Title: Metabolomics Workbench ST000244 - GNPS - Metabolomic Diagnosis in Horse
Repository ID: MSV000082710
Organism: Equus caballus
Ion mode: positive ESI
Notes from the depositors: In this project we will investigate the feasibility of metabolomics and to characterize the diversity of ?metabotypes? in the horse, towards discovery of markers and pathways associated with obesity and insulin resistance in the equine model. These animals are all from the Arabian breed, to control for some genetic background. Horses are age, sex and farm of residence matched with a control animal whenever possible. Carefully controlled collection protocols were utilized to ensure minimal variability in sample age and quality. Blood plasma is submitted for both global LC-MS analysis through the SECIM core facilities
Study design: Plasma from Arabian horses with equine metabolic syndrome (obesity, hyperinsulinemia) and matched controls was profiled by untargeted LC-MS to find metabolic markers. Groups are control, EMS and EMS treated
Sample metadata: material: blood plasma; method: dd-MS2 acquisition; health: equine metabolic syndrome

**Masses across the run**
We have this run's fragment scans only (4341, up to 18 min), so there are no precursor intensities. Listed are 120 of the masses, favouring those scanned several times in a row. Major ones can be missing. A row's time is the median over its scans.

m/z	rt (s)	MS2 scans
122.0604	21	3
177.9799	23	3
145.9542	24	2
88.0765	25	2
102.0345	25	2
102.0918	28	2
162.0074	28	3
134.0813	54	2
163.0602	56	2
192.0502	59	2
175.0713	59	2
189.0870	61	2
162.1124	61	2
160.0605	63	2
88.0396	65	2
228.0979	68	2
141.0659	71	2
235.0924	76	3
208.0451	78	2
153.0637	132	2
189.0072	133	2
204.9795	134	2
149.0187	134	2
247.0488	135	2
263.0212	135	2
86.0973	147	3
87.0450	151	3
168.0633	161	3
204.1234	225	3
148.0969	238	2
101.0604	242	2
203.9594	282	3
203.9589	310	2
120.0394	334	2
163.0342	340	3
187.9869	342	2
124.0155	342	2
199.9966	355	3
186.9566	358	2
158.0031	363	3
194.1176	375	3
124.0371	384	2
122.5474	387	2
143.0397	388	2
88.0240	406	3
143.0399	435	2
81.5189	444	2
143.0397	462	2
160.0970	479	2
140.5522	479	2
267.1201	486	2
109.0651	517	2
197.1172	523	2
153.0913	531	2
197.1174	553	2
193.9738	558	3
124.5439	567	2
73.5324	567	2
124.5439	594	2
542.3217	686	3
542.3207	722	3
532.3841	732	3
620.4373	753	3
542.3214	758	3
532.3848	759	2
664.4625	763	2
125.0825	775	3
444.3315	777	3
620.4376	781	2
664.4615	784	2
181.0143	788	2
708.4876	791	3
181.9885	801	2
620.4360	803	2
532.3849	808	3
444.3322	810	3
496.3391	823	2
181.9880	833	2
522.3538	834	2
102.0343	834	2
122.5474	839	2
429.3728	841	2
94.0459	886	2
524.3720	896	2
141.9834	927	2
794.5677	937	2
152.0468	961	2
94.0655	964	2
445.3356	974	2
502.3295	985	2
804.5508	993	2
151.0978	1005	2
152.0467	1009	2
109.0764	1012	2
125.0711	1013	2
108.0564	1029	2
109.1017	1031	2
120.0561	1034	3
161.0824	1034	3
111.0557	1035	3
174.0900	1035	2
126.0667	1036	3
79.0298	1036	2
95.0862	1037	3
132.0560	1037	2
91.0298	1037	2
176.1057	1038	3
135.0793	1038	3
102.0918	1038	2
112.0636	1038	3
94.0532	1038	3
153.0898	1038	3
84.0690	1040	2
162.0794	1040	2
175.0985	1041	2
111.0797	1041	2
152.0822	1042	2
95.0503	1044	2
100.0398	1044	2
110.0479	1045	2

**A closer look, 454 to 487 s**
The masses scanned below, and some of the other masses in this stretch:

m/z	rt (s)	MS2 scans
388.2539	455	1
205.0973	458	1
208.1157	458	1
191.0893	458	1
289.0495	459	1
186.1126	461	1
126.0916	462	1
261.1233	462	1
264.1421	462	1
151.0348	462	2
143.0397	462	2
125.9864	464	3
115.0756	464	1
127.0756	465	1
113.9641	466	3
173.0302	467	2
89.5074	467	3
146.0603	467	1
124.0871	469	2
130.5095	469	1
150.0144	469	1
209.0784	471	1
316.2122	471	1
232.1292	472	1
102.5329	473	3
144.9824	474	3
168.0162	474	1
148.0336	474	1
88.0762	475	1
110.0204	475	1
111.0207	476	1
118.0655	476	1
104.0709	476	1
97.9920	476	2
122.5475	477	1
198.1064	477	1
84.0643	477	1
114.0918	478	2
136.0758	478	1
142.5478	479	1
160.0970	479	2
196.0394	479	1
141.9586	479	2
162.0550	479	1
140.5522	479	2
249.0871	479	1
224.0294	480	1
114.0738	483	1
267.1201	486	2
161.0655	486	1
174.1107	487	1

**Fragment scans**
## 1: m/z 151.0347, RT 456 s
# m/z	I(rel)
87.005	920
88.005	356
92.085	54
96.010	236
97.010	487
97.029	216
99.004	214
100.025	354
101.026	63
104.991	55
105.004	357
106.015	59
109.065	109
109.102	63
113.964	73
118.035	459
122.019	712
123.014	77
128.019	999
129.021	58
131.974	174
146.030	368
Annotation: Probably not a sample metabolite as such: magnesium adduct ion, MgC5H7N2O2+. Estimated probability 0.64.

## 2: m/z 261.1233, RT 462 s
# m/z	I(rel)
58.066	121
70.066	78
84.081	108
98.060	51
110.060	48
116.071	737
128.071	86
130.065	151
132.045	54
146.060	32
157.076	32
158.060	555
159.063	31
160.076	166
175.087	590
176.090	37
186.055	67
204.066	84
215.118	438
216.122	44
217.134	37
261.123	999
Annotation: The ion is C14H17N2O3+. Estimated probability 0.91. Likely class: Carboxylic acids and derivatives.
Assigned peaks:
- 58.066 C3H8N+
- 70.066 C4H8N+
- 84.081 C5H10N+
- 98.060 C5H8NO+
- 110.060 C6H8NO+
- 116.071 C5H10NO2+
- 128.071 C6H10NO2+
- 130.065 C9H8N+
- 132.045 C8H6NO+
- 146.060 C9H8NO+
- 157.076 C10H9N2+
- 158.060 C10H8NO+
- 160.076 C10H10NO+
- 175.087 C10H11N2O+ loss of C4H6O2
- 186.055 C11H8NO2+ loss of C3H9NO
- 204.066 C11H10NO3+ loss of C3H7N
- 215.118 C13H15N2O+ loss of CH2O2
- 217.134 C13H17N2O+ loss of CO2
- 261.123 precursor

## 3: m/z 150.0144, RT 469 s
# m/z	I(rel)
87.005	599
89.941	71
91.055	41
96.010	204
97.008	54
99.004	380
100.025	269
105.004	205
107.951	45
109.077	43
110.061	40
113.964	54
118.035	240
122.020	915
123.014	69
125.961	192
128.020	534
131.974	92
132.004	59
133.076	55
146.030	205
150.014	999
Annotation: Mass differences fit CO to 122.020. No formula scored well. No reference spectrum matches.

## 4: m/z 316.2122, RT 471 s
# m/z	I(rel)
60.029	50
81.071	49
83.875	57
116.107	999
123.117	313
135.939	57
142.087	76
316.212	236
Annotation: C16H30NO5+; most likely C16H29NO5 as [M+H]+. No structure assigned. Estimated probability 0.97.
Assigned peaks:
- 81.071 C6H9+
- 116.107 C6H14NO+
- 123.117 C9H15+
- 142.087 C7H12NO2+
- 316.212 precursor
Chance of each structure for C16H29NO5 [M+H]+:
- CCCON1C(C)(C)CC(OC(=O)CCC(=O)O)CC1(C)C, p=0.07
- COCCN1C(C)(C)CC(OC(=O)CCC(=O)O)CC1(C)C (in silico), p=0.06
- not listed, p=0.87

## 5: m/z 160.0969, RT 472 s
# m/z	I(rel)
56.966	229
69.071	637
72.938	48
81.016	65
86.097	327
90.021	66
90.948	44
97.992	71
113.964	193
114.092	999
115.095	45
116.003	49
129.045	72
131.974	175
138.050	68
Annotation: C7H14NO3+; most likely C7H13NO3 as [M+H]+. No structure assigned. Estimated probability 0.98. Likely class: Carboxylic acids and derivatives.
Assigned peaks:
- 69.071 C5H9+ loss of C2H5NO3
- 86.097 C5H12N+ loss of C2H2O3
- 114.092 C6H12NO+ loss of CH2O2
Chance of each structure for C7H13NO3 [M+H]+:
- 2-formamido-3-methylpentanoic acid, CCC(C)C(NC=O)C(=O)O, p=0.32
- 2-formamido-4-methylpentanoic acid, CC(C)CC(NC=O)C(=O)O, p=0.12
- not listed, p=0.56

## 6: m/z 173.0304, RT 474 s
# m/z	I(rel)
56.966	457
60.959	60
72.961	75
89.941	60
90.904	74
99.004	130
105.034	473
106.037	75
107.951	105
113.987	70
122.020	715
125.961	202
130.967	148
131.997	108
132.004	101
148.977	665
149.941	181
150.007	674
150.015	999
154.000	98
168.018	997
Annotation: Reads as inorganic or metal-containing ion. This scan alone may not settle the call. Estimated probability 0.78.

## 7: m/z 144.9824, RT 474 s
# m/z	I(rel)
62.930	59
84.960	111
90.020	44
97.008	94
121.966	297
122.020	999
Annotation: Reads as inorganic or metal-containing ion. Estimated probability 0.80.

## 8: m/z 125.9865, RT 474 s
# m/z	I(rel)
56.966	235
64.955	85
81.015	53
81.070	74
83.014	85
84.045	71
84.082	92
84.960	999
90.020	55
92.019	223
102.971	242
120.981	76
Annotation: Reads as inorganic or metal-containing ion. Estimated probability 0.80.

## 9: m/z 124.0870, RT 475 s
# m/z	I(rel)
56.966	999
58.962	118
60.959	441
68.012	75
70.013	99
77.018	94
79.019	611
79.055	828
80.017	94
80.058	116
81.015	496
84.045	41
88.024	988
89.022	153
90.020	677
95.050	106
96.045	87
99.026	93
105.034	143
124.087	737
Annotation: Tentative composition C6H10N3+. The call may need more than this one scan. Much of the strong signal is not assigned to this ion.

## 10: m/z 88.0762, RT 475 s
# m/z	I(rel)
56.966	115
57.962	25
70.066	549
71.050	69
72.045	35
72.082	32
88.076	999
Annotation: C4H10NO+; most likely C4H9NO as [M+H]+. No structure assigned. This scan alone may not settle the call. Estimated probability 0.82.
Assigned peaks:
- 70.066 C4H8N+ loss of H2O
- 71.050 C4H7O+ loss of NH3
- 72.045 C3H6NO+ loss of CH4
- 88.076 precursor
Chance of each structure for C4H9NO [M+H]+:
- N-ethylacetamide, CCNC(C)=O, p=0.35
- 3-methylazetidin-2-ol, CC1CNC1O, p=0.05
- 1-methylazetidin-2-ol, CN1CCC1O, p=0.05
- 2-methylazetidin-2-ol, CC1(O)CCN1, p=0.03
- not listed, p=0.52

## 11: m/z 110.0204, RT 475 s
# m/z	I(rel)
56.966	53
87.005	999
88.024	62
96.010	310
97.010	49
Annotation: Reads as inorganic or metal-containing ion. Estimated probability 0.92.

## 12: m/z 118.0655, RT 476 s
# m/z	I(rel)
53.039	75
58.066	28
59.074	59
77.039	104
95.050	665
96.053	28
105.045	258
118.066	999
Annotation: Tentative composition C8H8N+.

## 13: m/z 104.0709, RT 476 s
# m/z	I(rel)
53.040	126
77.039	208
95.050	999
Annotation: Tentative composition C4H10NO2+. The call may need more than this one scan. Much of the strong signal is not assigned to this ion.

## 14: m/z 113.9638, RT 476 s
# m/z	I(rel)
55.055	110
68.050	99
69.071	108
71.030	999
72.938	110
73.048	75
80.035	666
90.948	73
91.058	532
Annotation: No formula scored well. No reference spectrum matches.

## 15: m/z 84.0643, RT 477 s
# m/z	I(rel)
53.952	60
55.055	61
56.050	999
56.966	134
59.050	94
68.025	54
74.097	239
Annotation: No formula scored well. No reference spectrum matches.

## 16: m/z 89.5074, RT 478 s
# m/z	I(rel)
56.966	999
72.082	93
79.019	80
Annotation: No formula scored well. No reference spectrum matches.

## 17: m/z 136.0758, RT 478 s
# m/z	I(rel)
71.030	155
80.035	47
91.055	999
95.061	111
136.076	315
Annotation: The ion is C8H10NO+. Estimated probability 0.99.
Assigned peaks:
- 91.055 C7H7+ loss of CH3NO
- 136.076 precursor

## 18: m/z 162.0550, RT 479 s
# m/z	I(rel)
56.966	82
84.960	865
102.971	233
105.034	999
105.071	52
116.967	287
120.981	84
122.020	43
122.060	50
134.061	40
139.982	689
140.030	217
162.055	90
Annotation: Tentative composition C9H8NO2+. Much of the strong signal is not assigned to this ion.

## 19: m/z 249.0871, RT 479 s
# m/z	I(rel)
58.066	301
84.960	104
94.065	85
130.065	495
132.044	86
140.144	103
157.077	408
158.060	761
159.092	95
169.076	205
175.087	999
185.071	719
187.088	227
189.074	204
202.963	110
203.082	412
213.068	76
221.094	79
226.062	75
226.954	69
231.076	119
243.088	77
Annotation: The ion is C12H13N2O4+. Estimated probability 0.99.
Assigned peaks:
- 58.066 C3H8N+
- 94.065 C6H8N+
- 130.065 C9H8N+
- 132.044 C8H6NO+
- 157.077 C10H9N2+ loss of C2H4O4
- 158.060 C10H8NO+ loss of C2H5NO3
- 159.092 C10H11N2+ loss of C2H2O4
- 169.076 C11H9N2+ loss of CH4O4
- 175.087 C10H11N2O+ loss of C2H2O3
- 185.071 C11H9N2O+ loss of CH2O2 + H2O
- 187.088 C11H11N2O+ loss of CH2O3
- 203.082 C11H11N2O2+ loss of CH2O2
- 221.094 C11H13N2O3+ loss of CO
- 231.076 C12H11N2O3+ loss of H2O

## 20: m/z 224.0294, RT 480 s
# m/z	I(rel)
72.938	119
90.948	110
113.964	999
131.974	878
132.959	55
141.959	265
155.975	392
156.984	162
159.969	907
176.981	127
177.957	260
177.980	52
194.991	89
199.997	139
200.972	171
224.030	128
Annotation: Reads as inorganic or metal-containing ion. Estimated probability 0.80.

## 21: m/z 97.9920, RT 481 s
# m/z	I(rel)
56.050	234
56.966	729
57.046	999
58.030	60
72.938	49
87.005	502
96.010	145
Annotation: No formula scored well. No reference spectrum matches.

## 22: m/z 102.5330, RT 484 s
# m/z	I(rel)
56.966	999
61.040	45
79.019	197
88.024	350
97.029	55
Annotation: No formula scored well. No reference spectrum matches.

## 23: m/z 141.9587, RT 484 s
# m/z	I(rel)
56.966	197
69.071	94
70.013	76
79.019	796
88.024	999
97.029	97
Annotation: No formula scored well. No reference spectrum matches.

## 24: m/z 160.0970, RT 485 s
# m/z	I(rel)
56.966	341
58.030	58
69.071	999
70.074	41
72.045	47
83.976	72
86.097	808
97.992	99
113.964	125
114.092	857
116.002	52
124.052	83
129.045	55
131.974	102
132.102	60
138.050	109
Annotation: C7H14NO3+; most likely C7H13NO3 as [M+H]+. No structure assigned. Estimated probability 0.99. Likely class: Carboxylic acids and derivatives.
Assigned peaks:
- 58.030 C2H4NO+
- 69.071 C5H9+ loss of C2H5NO3
- 72.045 C3H6NO+ loss of C4H8O2
- 86.097 C5H12N+ loss of C2H2O3
- 114.092 C6H12NO+ loss of CH2O2
- 132.102 C6H14NO2+ loss of CO
Chance of each structure for C7H13NO3 [M+H]+:
- 2-formamido-3-methylpentanoic acid, CCC(C)C(NC=O)C(=O)O, p=0.32
- 2-formamido-4-methylpentanoic acid, CC(C)CC(NC=O)C(=O)O, p=0.12
- not listed, p=0.56

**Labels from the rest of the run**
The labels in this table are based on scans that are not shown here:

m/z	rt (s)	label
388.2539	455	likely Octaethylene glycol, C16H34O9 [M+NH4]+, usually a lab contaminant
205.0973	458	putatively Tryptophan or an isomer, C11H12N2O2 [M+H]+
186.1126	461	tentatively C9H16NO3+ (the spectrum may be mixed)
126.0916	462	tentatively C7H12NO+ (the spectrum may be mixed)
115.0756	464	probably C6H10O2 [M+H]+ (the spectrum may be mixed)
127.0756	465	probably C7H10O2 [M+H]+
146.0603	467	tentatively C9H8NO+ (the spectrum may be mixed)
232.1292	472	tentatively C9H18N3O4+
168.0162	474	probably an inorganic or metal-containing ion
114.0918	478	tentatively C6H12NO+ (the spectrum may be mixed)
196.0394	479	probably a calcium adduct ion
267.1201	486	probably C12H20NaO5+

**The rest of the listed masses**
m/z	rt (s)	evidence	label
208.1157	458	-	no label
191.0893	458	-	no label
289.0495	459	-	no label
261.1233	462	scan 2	C14H17N2O3+
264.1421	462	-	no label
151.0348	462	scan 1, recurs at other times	probably a magnesium adduct ion (perhaps background, or a peak's tail)
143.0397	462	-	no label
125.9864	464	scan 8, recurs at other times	probably an inorganic or metal-containing ion (perhaps background, or a peak's tail)
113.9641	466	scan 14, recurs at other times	no label (perhaps background, or a peak's tail)
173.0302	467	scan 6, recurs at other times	probably an inorganic or metal-containing ion (perhaps background, or a peak's tail)
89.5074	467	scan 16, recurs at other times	no label (perhaps background, or a peak's tail)
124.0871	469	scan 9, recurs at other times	tentatively C6H10N3+ (the spectrum may be mixed) (perhaps background, or a peak's tail)
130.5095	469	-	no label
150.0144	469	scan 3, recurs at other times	no label (perhaps background, or a peak's tail)
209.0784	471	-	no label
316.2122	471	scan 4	probably C16H29NO5 [M+H]+
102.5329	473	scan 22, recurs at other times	no label (perhaps background, or a peak's tail)
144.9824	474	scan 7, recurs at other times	probably an inorganic or metal-containing ion (perhaps background, or a peak's tail)
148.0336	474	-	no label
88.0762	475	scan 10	probably C4H9NO [M+H]+
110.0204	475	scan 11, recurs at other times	probably an inorganic or metal-containing ion (perhaps background, or a peak's tail)
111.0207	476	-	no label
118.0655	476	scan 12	tentatively C8H8N+
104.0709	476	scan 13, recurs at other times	tentatively C4H10NO2+ (the spectrum may be mixed) (perhaps background, or a peak's tail)
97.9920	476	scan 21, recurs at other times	no label (perhaps background, or a peak's tail)
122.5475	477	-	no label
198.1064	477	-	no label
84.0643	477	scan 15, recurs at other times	no label (perhaps background, or a peak's tail)
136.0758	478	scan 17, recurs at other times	C8H10NO+ (perhaps background, or a peak's tail)
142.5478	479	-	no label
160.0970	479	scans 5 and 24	probably C7H13NO3 [M+H]+
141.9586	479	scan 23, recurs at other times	no label (perhaps background, or a peak's tail)
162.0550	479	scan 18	tentatively C9H8NO2+ (the spectrum may be mixed)
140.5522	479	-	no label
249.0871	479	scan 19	C12H13N2O4+
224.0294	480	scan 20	probably an inorganic or metal-containing ion
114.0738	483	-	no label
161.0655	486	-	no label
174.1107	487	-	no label